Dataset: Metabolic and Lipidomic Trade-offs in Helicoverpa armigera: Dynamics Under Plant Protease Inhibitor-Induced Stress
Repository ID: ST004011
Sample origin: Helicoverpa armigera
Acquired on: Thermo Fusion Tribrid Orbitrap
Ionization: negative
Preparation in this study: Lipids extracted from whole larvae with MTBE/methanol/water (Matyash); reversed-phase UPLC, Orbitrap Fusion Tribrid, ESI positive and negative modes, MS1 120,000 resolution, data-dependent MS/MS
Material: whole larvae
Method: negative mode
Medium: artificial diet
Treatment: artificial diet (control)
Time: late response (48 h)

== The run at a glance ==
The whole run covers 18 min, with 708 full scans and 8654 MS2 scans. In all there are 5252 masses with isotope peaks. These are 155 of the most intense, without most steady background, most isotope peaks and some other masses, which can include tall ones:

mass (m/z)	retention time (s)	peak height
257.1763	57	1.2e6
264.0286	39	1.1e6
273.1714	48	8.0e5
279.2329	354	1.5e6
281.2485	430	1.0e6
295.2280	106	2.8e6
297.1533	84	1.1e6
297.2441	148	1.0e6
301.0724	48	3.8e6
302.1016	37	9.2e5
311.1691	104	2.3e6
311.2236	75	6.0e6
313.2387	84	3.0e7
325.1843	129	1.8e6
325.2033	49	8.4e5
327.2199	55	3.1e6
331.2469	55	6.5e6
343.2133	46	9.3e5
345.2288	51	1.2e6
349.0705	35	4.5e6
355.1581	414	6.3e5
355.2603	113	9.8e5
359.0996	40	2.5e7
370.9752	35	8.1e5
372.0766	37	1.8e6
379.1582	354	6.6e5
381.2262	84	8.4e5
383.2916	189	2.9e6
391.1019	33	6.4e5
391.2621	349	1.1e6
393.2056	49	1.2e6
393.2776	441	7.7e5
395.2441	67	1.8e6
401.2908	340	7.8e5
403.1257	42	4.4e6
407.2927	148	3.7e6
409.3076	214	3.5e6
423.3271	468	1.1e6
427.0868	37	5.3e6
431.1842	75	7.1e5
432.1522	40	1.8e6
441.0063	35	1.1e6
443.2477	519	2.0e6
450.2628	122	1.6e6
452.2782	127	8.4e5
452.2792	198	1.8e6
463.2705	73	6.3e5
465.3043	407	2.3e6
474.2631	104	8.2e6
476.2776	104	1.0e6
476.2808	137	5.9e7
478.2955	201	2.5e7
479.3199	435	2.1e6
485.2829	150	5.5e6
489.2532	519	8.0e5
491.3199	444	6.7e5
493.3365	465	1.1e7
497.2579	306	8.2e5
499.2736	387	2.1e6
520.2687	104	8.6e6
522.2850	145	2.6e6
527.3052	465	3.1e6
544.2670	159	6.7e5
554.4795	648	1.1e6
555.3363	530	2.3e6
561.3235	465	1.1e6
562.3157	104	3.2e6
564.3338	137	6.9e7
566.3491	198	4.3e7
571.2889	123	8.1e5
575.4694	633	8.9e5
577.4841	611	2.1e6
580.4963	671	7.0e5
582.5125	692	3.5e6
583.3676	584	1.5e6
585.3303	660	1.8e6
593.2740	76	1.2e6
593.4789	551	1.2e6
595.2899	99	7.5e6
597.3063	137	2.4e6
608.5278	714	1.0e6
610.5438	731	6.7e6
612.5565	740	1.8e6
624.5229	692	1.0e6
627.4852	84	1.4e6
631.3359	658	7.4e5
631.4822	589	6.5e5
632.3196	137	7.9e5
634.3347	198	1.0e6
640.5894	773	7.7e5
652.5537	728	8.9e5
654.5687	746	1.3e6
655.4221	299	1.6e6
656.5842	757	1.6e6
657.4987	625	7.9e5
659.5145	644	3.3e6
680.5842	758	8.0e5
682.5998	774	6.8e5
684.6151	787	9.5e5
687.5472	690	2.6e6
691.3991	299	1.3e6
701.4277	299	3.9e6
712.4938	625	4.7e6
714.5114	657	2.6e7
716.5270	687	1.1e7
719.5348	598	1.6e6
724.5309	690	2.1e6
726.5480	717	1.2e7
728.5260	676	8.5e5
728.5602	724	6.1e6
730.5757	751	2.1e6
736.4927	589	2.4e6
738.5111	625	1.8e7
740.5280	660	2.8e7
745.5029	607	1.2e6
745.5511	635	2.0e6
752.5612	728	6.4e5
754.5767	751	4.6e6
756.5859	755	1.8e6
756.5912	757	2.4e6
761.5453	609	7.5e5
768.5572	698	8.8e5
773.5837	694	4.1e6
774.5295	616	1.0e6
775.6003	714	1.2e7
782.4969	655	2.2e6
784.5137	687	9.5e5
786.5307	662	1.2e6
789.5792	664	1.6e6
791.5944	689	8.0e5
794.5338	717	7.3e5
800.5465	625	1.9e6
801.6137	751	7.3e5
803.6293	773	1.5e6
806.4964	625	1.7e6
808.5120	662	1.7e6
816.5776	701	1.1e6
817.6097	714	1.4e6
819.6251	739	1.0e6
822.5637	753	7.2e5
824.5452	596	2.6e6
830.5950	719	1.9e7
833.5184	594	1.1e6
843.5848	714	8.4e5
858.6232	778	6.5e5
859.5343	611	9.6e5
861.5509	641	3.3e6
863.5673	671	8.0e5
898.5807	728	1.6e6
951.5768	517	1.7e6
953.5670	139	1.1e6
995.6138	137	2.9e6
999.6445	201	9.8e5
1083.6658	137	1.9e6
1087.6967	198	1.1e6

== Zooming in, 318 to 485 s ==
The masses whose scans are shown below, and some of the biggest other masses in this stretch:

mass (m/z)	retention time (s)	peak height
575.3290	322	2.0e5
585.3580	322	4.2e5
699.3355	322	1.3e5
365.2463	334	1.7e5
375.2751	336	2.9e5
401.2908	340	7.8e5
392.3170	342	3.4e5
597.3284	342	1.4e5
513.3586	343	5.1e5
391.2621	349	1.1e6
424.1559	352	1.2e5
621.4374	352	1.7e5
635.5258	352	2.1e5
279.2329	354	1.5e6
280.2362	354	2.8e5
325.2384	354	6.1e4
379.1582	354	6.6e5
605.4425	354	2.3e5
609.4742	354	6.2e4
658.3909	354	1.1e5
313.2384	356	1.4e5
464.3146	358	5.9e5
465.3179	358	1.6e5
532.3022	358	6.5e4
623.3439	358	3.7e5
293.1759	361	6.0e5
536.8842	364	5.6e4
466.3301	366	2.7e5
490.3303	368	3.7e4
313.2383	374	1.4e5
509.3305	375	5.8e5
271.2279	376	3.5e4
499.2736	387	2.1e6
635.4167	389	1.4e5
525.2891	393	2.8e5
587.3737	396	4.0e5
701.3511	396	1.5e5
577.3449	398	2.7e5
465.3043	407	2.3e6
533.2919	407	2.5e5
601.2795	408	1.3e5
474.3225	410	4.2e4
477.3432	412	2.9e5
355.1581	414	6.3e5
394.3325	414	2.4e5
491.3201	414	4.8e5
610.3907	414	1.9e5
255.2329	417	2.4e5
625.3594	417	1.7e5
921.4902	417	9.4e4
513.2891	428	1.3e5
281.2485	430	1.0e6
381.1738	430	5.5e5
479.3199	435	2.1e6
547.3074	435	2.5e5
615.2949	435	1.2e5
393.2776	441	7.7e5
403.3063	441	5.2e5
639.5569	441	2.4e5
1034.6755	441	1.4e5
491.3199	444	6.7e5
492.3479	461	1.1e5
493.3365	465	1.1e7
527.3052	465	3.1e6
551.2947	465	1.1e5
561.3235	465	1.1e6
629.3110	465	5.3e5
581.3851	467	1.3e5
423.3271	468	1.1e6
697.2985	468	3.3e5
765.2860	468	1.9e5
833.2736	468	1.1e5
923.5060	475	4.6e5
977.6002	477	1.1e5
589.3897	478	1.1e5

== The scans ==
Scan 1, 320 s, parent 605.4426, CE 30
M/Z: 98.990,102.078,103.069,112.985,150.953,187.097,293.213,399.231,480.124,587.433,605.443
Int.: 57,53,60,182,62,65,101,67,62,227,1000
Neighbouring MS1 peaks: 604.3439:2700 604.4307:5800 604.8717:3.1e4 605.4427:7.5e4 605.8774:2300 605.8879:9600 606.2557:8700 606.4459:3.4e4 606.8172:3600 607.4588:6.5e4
Tentative composition C36H61O7-.

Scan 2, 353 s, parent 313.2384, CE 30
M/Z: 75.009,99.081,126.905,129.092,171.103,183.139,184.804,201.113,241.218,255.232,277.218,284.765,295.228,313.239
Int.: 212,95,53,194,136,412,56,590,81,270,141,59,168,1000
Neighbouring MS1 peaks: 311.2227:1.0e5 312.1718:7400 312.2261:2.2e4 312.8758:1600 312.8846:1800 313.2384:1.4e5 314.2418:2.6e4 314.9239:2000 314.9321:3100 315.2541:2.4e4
Composition C18H33O4-; not identified further.
Annotated peaks:
  75.009 C2H3O3-
  99.081 C6H11O-
  129.092 C7H13O2- (C11H20O2 lost)
  171.103 C9H15O3- (C9H18O lost)
  183.139 C11H19O2- (C7H14O2 lost)
  201.113 C10H17O4- (C8H16 lost)
  241.218 C15H29O2- (C3H4O2 lost)
  255.232 C16H31O2- (C2H2O2 lost)
  277.218 C18H29O2- (2 H2O lost)
  295.228 C18H31O3- (H2O lost)
  313.239 C18H33O4- (precursor)

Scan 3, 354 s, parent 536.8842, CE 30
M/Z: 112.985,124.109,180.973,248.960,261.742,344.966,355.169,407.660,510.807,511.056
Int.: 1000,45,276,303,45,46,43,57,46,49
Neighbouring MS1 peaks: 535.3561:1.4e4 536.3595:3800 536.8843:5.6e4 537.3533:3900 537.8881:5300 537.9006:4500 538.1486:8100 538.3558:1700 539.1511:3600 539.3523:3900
Reads as inorganic or metal-containing ion.

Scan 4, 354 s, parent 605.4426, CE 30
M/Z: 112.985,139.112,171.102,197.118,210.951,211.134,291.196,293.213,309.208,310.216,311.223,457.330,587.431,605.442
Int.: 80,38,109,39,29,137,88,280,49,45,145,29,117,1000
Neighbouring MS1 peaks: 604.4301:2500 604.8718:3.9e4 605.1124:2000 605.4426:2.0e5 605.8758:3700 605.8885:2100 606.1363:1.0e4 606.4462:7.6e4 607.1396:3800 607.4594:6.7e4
Tentative composition C36H61O7-.
Annotated peaks:
  139.112 C9H15O-
  171.102 C9H15O3-
  197.118 C11H17O3-
  211.134 C12H19O3-
  291.196 C18H27O3-
  293.213 C18H29O3-
  309.208 C18H29O4-
  310.216 C18H30O4-•
  311.223 C18H31O4-
  457.330 C29H45O4- (C7H16O3 lost)
  587.431 C36H59O6- (H2O lost)
  605.442 C36H61O7- (precursor)

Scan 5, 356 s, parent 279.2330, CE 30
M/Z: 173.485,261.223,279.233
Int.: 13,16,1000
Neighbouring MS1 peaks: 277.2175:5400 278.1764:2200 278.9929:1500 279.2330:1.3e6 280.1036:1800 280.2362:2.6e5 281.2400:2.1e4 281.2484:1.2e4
C18H31O2-; most likely C18H32O2 as [M-H]-. No structure assigned. This scan alone may not settle the call.
Annotated peaks:
  261.223 C18H29O- (H2O lost)
  279.233 C18H31O2- (precursor)

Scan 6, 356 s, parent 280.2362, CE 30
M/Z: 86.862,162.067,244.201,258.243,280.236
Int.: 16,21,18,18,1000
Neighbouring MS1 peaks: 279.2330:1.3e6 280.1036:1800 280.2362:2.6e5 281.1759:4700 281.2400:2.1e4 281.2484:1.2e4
Tentative composition C18H31O2-. What was isolated is the M+1 isotope of that ion.

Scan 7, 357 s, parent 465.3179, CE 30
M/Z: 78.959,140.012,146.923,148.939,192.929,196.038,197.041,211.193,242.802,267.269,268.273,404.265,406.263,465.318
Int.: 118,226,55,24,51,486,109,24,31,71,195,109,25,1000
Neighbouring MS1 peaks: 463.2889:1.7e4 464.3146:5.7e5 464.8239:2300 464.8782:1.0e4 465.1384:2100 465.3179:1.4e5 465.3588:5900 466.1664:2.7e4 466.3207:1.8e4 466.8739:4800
Composition C23H47NO6P-; not identified further. What was isolated is the M+1 isotope of that ion.

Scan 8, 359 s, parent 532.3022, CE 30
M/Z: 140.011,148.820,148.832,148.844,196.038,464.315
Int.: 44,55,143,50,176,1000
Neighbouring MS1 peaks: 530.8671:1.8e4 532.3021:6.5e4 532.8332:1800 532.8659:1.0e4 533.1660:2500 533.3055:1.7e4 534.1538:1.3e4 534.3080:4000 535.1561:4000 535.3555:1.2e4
Probably LPE O-18:1, C23H48NO6P, as [M-H+HCOONa]-. Another ion of the same compound would help confirm this.

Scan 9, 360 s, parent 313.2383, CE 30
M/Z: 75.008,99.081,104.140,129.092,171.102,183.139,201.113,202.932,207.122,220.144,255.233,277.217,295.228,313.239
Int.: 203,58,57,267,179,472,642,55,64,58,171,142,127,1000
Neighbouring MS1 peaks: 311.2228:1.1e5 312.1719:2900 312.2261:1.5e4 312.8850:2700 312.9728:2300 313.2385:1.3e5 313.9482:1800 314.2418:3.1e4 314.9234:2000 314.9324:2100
Composition C18H33O4-; not identified further. Class: Fatty Acyls.
Annotated peaks:
  75.008 C2H3O3-
  99.081 C6H11O-
  129.092 C7H13O2- (C11H20O2 lost)
  171.102 C9H15O3- (C9H18O lost)
  183.139 C11H19O2- (C7H14O2 lost)
  201.113 C10H17O4- (C8H16 lost)
  255.233 C16H31O2- (C2H2O2 lost)
  277.217 C18H29O2- (2 H2O lost)
  295.228 C18H31O3- (H2O lost)
  313.239 C18H33O4- (precursor)

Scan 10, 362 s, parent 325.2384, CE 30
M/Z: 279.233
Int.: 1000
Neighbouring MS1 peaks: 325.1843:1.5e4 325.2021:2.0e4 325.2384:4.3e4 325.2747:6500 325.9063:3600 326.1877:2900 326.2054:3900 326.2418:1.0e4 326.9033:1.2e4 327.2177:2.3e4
Composition C19H33O4-; not identified further. Class: Fatty Acyls.
Annotated peaks:
  279.233 C18H31O2- (CH2O2 lost)

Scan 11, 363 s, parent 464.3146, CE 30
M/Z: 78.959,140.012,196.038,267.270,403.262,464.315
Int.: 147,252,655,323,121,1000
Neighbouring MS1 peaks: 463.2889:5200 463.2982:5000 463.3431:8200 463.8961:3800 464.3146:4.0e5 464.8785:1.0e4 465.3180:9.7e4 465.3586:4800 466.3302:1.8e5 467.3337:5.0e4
Appears at about the same time as scan 8, and together they fit one molecule, C23H48NO6P, as [M-H+HCOONa]- there and [M-H]- here. That would make the ion C23H47NO6P-.
Annotated peaks:
  78.959 O3P-
  140.012 C2H7NO4P-
  196.038 C5H11NO5P-
  267.270 C18H35O- (C5H12NO5P lost)
  403.262 C21H40O5P- (C2H7NO lost)
  464.315 C23H47NO6P- (precursor)

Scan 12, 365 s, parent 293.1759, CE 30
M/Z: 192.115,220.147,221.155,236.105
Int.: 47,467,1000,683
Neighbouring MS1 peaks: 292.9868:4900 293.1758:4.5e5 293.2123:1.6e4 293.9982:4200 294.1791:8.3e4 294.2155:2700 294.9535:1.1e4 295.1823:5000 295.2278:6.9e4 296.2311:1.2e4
Formula only (level 4): ion C17H25O4-; adduct uncertain.
Annotated peaks:
  220.147 C14H20O2-•
  221.155 C14H21O2- (C3H4O2 lost)
  236.105 C13H16O4-•

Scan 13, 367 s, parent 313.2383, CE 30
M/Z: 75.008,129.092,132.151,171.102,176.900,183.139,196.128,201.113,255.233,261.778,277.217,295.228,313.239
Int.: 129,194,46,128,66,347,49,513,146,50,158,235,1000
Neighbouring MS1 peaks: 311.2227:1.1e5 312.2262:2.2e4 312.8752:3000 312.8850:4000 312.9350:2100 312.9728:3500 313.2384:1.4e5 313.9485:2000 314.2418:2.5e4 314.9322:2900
Composition C18H33O4-; not identified further. Class: Fatty Acyls.
Annotated peaks:
  75.008 C2H3O3-
  129.092 C7H13O2- (C11H20O2 lost)
  171.102 C9H15O3- (C9H18O lost)
  183.139 C11H19O2- (C7H14O2 lost)
  201.113 C10H17O4- (C8H16 lost)
  255.233 C16H31O2- (C2H2O2 lost)
  277.217 C18H29O2- (2 H2O lost)
  295.228 C18H31O3- (H2O lost)
  313.239 C18H33O4- (precursor)

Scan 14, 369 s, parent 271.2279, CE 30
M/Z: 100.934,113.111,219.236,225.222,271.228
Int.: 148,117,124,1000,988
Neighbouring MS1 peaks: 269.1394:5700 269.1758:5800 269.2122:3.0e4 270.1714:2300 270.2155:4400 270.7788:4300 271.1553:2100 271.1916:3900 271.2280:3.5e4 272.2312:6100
Composition C16H31O3-; not identified further.
Annotated peaks:
  225.222 C15H29O- (CH2O2 lost)
  271.228 C16H31O3- (precursor)

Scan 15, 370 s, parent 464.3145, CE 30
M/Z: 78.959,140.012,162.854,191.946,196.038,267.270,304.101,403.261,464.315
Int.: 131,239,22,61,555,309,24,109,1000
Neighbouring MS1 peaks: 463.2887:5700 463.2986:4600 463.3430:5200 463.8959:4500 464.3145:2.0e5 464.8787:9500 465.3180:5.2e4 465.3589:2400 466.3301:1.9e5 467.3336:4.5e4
Comes out with scan 8, and the two masses fit one molecule, C23H48NO6P, as [M-H+HCOONa]- there and [M-H]- here. That would make the ion C23H47NO6P-.
Annotated peaks:
  78.959 O3P-
  140.012 C2H7NO4P-
  196.038 C5H11NO5P-
  267.270 C18H35O- (C5H12NO5P lost)
  403.261 C21H40O5P- (C2H7NO lost)
  464.315 C23H47NO6P- (precursor)

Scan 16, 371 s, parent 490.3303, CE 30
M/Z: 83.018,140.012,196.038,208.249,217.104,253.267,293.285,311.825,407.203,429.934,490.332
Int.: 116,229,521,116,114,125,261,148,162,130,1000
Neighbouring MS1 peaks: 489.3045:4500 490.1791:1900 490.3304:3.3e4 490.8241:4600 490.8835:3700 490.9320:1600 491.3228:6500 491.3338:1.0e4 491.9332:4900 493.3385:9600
A weak lead: LPE O-20:2, C25H50NO6P, [M-H]-. This scan alone may not settle the call.
Annotated peaks:
  140.012 C2H7NO4P-
  196.038 C5H11NO5P-
  293.285 C20H37O- (C5H12NO5P lost)
  490.332 C25H49NO6P- (precursor)

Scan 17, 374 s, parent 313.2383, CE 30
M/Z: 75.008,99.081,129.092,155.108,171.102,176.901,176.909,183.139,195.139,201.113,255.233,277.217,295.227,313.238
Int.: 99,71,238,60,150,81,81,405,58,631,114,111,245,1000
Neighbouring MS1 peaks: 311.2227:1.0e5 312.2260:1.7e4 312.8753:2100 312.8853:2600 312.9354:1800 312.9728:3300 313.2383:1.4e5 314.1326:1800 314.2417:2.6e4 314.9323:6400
Composition C18H33O4-; not identified further. Class: Fatty Acyls.
Annotated peaks:
  75.008 C2H3O3-
  99.081 C6H11O-
  129.092 C7H13O2- (C11H20O2 lost)
  155.108 C9H15O2- (C9H18O2 lost)
  171.102 C9H15O3- (C9H18O lost)
  183.139 C11H19O2- (C7H14O2 lost)
  195.139 C12H19O2- (C6H14O2 lost)
  201.113 C10H17O4- (C8H16 lost)
  255.233 C16H31O2- (C2H2O2 lost)
  277.217 C18H29O2- (2 H2O lost)
  295.227 C18H31O3- (H2O lost)
  313.238 C18H33O4- (precursor)

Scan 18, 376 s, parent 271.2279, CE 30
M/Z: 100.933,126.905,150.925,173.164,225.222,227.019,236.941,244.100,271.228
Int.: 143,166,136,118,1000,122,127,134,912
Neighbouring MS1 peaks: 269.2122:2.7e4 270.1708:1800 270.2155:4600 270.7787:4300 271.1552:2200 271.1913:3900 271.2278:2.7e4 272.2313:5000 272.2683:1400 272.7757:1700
Composition C16H31O3-; not identified further. Class: Fatty Acyls.
Annotated peaks:
  225.222 C15H29O- (CH2O2 lost)
  271.228 C16H31O3- (precursor)

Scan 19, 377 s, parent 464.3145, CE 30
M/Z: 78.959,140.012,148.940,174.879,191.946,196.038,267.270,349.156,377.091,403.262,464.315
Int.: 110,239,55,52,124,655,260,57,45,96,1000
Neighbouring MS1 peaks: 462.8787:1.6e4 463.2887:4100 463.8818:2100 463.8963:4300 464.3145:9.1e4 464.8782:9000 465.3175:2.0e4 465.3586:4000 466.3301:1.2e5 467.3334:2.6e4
This mass peaks at the same time as that of scan 8, and the two masses fit one molecule, C23H48NO6P, as [M-H+HCOONa]- there and [M-H]- here. So this ion is probably C23H47NO6P-.
Annotated peaks:
  78.959 O3P-
  140.012 C2H7NO4P-
  196.038 C5H11NO5P-
  267.270 C18H35O- (C5H12NO5P lost)
  403.262 C21H40O5P- (C2H7NO lost)
  464.315 C23H47NO6P- (precursor)

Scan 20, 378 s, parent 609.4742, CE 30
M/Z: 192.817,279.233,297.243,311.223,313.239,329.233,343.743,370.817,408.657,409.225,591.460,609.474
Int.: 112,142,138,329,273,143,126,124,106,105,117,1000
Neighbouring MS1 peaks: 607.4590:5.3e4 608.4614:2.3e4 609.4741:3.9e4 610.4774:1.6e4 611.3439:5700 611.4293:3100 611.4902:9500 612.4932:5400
Tentative composition C36H65O7-.
Chance of each structure for C36H66O7 [M-H]-:
  CCCCCCC(O)CC=CCCCCCCCC(=O)OOOC(=O)CCCCCCCC=CCC(O)CCCCCC (0.34)
  18-(17-carboxyheptadecanoyloxy)-18-oxooctadecanoic acid, O=C(O)CCCCCCCCCCCCCCCCC(=O)OC(=O)CCCCCCCCCCCCCCCCC(=O)O (0.07)
  other (0.59)
Annotated peaks:
  279.233 C18H31O2-
  297.243 C18H33O3-
  311.223 C18H31O4-
  313.239 C18H33O4-
  329.233 C18H33O5-
  591.460 C36H63O6- (H2O lost)
  609.474 C36H65O7- (precursor)

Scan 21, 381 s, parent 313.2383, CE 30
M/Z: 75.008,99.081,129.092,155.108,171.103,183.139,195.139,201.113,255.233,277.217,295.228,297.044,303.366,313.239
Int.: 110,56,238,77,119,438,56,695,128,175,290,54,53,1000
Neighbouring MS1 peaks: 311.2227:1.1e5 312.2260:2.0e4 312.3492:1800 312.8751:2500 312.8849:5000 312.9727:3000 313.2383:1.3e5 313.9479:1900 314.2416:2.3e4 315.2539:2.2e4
Composition C18H33O4-; not identified further.
Annotated peaks:
  75.008 C2H3O3-
  99.081 C6H11O-
  129.092 C7H13O2- (C11H20O2 lost)
  155.108 C9H15O2- (C9H18O2 lost)
  171.103 C9H15O3- (C9H18O lost)
  183.139 C11H19O2- (C7H14O2 lost)
  195.139 C12H19O2- (C6H14O2 lost)
  201.113 C10H17O4- (C8H16 lost)
  255.233 C16H31O2- (C2H2O2 lost)
  277.217 C18H29O2- (2 H2O lost)
  295.228 C18H31O3- (H2O lost)
  313.239 C18H33O4- (precursor)

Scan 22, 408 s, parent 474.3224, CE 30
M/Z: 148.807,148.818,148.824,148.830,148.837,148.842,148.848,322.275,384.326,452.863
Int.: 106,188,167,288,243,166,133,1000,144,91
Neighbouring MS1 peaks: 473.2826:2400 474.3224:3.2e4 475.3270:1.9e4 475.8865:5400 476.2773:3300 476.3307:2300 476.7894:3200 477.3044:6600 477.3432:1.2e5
Tentative composition C28H44NO5-. Another ion of the same compound would help confirm this. Some main peaks are unassigned, so the spectrum may be mixed.

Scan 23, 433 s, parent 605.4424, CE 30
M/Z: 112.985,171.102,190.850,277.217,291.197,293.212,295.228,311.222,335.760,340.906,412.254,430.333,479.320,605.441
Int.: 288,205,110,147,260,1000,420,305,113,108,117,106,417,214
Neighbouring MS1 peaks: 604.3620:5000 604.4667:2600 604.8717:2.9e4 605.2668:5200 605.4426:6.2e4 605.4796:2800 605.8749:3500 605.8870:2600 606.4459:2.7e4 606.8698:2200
Tentative composition C36H61O7-. This scan alone may not settle the call.
Annotated peaks:
  171.102 C9H15O3-
  277.217 C18H29O2-
  291.197 C18H27O3-
  293.212 C18H29O3-
  295.228 C18H31O3-
  311.222 C18H31O4-
  605.441 C36H61O7- (precursor)

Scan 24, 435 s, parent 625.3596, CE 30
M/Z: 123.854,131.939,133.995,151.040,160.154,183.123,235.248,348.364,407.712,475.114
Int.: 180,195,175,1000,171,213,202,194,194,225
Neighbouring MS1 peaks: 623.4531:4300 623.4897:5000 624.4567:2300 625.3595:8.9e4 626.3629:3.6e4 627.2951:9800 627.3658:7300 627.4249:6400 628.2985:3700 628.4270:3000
Tentative composition C33H53O11-. This scan alone may not settle the call. Some main peaks are unassigned, so the spectrum may be mixed.

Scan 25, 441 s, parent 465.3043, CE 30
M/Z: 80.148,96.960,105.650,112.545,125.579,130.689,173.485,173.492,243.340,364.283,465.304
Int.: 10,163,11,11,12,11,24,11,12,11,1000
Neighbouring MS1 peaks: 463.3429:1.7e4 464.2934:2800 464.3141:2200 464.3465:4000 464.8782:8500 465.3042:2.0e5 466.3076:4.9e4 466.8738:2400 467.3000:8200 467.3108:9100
[M-H]- of C27H46O4S; a weak lead is cholesterol sulfate, CC(C)CCCC(C)C1CCC2C3CC=C4CC(OS(=O)(=O)O)CCC4(C)C3CCC12C or something close to it. Class: Steroids and steroid derivatives. This scan alone may not settle the call.
Chance of each structure for C27H46O4S [M-H]-:
  cholesterol sulfate, CC(C)CCCC(C)C1CCC2C3CC=C4CC(OS(=O)(=O)O)CCC4(C)C3CCC12C (0.48)
  CC(CCC(C)(C)C)C1CCC2C3CC=C4CC(OS(=O)(=O)O)CCC4(C)C3CCC12C (0.06)
  CC(C)CCCC(C)C1CC2C3CC=C4CC(OS(=O)(=O)O)CCC4(C)C3CCC2(C)C1 (0.04)
  5a-cholest-7-en-3b-ol sulfate, CC(C)CCCC(C)C1CCC2C3=CCC4CC(OS(=O)(=O)O)CCC4(C)C3CCC21C (0.03)
  other (0.39)
Annotated peaks:
  96.960 HO4S-
  465.304 C27H45O4S- (precursor)

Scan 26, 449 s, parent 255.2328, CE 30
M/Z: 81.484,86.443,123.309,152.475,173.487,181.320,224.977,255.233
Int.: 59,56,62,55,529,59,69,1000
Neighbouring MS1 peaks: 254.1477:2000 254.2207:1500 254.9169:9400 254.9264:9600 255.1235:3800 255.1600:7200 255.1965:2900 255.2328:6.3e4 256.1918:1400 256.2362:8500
Tentative composition C16H31O2-. This scan alone may not settle the call.

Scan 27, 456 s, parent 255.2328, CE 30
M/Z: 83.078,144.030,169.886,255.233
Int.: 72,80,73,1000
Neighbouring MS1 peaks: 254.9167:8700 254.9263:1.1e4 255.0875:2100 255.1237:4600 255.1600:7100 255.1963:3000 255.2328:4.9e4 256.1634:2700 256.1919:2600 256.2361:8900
Tentative composition C16H31O2-. Possibly formed in the source.

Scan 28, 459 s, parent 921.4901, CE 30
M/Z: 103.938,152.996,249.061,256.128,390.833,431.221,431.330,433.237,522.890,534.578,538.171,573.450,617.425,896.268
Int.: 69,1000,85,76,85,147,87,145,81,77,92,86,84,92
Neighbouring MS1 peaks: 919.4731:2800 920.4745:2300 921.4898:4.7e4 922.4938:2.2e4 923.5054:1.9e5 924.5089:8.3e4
Tentative composition C45H79O15P2-.
Annotated peaks:
  152.996 C3H6O5P-
  573.450 C36H61O5-

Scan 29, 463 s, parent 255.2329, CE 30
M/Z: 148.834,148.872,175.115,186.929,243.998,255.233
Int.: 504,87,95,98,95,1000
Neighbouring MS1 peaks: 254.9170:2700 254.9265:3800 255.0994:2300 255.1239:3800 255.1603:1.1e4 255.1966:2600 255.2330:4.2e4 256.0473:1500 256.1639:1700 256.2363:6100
Tentative composition C16H31O2-. This scan alone may not settle the call.

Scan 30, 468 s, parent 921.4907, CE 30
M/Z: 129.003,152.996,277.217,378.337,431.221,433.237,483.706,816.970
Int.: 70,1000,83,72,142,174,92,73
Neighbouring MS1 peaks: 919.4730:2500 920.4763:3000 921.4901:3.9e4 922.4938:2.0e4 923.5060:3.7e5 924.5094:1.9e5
[M-H]- of C45H80O15P2; a weak lead is CCC=CC=CC=CCCCCCCCCCC(=O)OCC(O)COP(=O)(O)OCC(O)COP(=O)(O)OCC(O)COC(=O)CCCCCCCCC=CC=CCCCCC or something close to it. Class: Glycerophospholipids.
Chance of each structure for C45H80O15P2 [M-H]-:
  CCC=CC=CC=CCCCCCCCCCC(=O)OCC(O)COP(=O)(O)OCC(O)COP(=O)(O)OCC(O)COC(=O)CCCCCCCCC=CC=CCCCCC (0.42)
  other (0.58)
Annotated peaks:
  152.996 C3H6O5P-
  277.217 C18H29O2-

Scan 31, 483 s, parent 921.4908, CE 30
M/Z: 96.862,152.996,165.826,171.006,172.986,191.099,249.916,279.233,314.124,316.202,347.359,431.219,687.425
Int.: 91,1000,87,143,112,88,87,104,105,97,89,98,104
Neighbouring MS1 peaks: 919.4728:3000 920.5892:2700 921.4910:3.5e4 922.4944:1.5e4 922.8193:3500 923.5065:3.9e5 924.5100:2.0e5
[M-H]- of C45H80O15P2; a weak lead is CCCCCC=CCC=CCC=CCC=CCCCC(=O)OCC(O)COP(=O)(O)OCC(O)COP(=O)(O)OCC(O)COC(=O)CCCCCC=CCCCCCCCC or something close to it.
Annotated peaks:
  152.996 C3H6O5P-
  171.006 C3H8O6P-
  172.986 C2H6O7P-
  279.233 C18H31O2-
  431.219 C21H36O7P-

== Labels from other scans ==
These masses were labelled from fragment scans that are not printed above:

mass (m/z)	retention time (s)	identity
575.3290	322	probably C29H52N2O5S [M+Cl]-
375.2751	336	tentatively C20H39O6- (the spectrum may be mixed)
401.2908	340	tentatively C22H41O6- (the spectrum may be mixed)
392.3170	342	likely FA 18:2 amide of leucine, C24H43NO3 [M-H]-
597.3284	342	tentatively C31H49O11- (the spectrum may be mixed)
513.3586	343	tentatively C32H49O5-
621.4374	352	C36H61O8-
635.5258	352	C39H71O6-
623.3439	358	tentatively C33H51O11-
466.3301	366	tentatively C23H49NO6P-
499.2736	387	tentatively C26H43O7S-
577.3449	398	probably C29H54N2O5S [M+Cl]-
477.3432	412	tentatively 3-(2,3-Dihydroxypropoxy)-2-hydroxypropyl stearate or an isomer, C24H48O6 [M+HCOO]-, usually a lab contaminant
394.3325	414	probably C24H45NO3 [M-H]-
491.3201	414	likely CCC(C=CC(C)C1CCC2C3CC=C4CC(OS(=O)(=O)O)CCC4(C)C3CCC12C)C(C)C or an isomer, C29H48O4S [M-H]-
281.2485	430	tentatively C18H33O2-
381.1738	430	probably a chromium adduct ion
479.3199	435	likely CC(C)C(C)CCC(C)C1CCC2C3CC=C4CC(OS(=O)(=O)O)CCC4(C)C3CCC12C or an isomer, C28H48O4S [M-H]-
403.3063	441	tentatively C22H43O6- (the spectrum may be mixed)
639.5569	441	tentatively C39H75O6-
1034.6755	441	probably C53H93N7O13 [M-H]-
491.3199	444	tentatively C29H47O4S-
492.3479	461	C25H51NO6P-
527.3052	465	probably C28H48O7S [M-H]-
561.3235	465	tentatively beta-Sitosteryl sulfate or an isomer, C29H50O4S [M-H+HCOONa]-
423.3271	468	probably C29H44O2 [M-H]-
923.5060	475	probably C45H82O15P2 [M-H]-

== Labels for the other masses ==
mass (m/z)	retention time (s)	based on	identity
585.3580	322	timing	probably [M+HCOO]- of the molecule that gives 575.3290 (C29H52N2O5S)
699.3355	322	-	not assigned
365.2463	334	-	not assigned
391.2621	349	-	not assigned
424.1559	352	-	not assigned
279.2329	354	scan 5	probably C18H32O2 [M-H]-
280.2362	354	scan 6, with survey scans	probably an isotope peak of 279.2329
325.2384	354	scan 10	C19H33O4-
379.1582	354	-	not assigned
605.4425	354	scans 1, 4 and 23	tentatively C36H61O7-
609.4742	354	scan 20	tentatively C36H65O7-
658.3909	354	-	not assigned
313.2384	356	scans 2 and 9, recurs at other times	C18H33O4- (perhaps background, or a peak's tail)
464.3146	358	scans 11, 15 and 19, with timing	probably [M-H]- of the molecule that gives 532.3022 (likely LPE O-18:1)
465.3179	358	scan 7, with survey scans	probably an isotope peak of 464.3146
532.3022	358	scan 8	likely LPE O-18:1, C23H48NO6P [M-H+HCOONa]-
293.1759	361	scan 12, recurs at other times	C17H25O4- (perhaps background, or a peak's tail)
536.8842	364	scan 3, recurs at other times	probably an inorganic or metal-containing ion (perhaps background, or a peak's tail)
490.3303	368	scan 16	tentatively LPE O-20:2, C25H50NO6P [M-H]-
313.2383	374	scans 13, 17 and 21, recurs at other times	C18H33O4- (perhaps background, or a peak's tail)
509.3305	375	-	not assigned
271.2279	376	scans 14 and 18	C16H31O3-
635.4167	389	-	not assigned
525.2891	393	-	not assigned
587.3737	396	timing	probably [M+HCOO]- of the molecule that gives 577.3449 (C29H54N2O5S)
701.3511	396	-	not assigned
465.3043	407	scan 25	tentatively cholesterol sulfate or an isomer, C27H46O4S [M-H]-
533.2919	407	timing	probably [M-H+HCOONa]- of the molecule that gives 465.3043 (tentatively cholesterol sulfate or an isomer)
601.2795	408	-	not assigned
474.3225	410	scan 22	tentatively C28H44NO5- (the spectrum may be mixed)
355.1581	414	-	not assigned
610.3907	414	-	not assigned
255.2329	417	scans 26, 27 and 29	tentatively C16H31O2-
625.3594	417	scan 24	tentatively C33H53O11- (the spectrum may be mixed)
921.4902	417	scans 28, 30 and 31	tentatively CCC=CC=CC=CCCCCCCCCCC(=O)OCC(O)COP(=O)(O)OCC(O)COP(=O)(O)OCC(O)COC(=O)CCCCCCCCC=CC=CCCCCC or an isomer, C45H80O15P2 [M-H]-
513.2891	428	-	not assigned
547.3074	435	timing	probably [M-H+HCOONa]- of the molecule that gives 479.3199 (C28H48O4S)
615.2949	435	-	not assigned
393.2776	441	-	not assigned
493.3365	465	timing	probably [M-H]- of the molecule that gives 561.3235 (tentatively beta-Sitosteryl sulfate or an isomer)
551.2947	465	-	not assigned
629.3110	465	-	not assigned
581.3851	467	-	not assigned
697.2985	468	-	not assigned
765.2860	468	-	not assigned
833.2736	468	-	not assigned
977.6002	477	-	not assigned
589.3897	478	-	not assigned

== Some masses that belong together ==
- At 322 s, 2 masses probably come from one molecule, C29H52N2O5S: 575.3290 [M+Cl]- and 585.3580 [M+HCOO]-.
- At 358 s, 2 masses probably come from one molecule, likely LPE O-18:1 (C23H48NO6P): 532.3022 [M-H+HCOONa]- and 464.3146 [M-H]-.
- At 398 s, 2 masses probably come from one molecule, C29H54N2O5S: 577.3449 [M+Cl]- and 587.3737 [M+HCOO]-.
- At 407 s, 2 masses probably come from one molecule, tentatively cholesterol sulfate or an isomer (C27H46O4S): 465.3043 [M-H]- and 533.2919 [M-H+HCOONa]-.
- At 435 s, 2 masses probably come from one molecule, likely CC(C)C(C)CCC(C)C1CCC2C3CC=C4CC(OS(=O)(=O)O)CCC4(C)C3CCC12C or an isomer (C28H48O4S): 479.3199 [M-H]- and 547.3074 [M-H+HCOONa]-.
- At 465 s, 2 masses probably come from one molecule, tentatively beta-Sitosteryl sulfate or an isomer (C29H50O4S): 561.3235 [M-H+HCOONa]- and 493.3365 [M-H]-.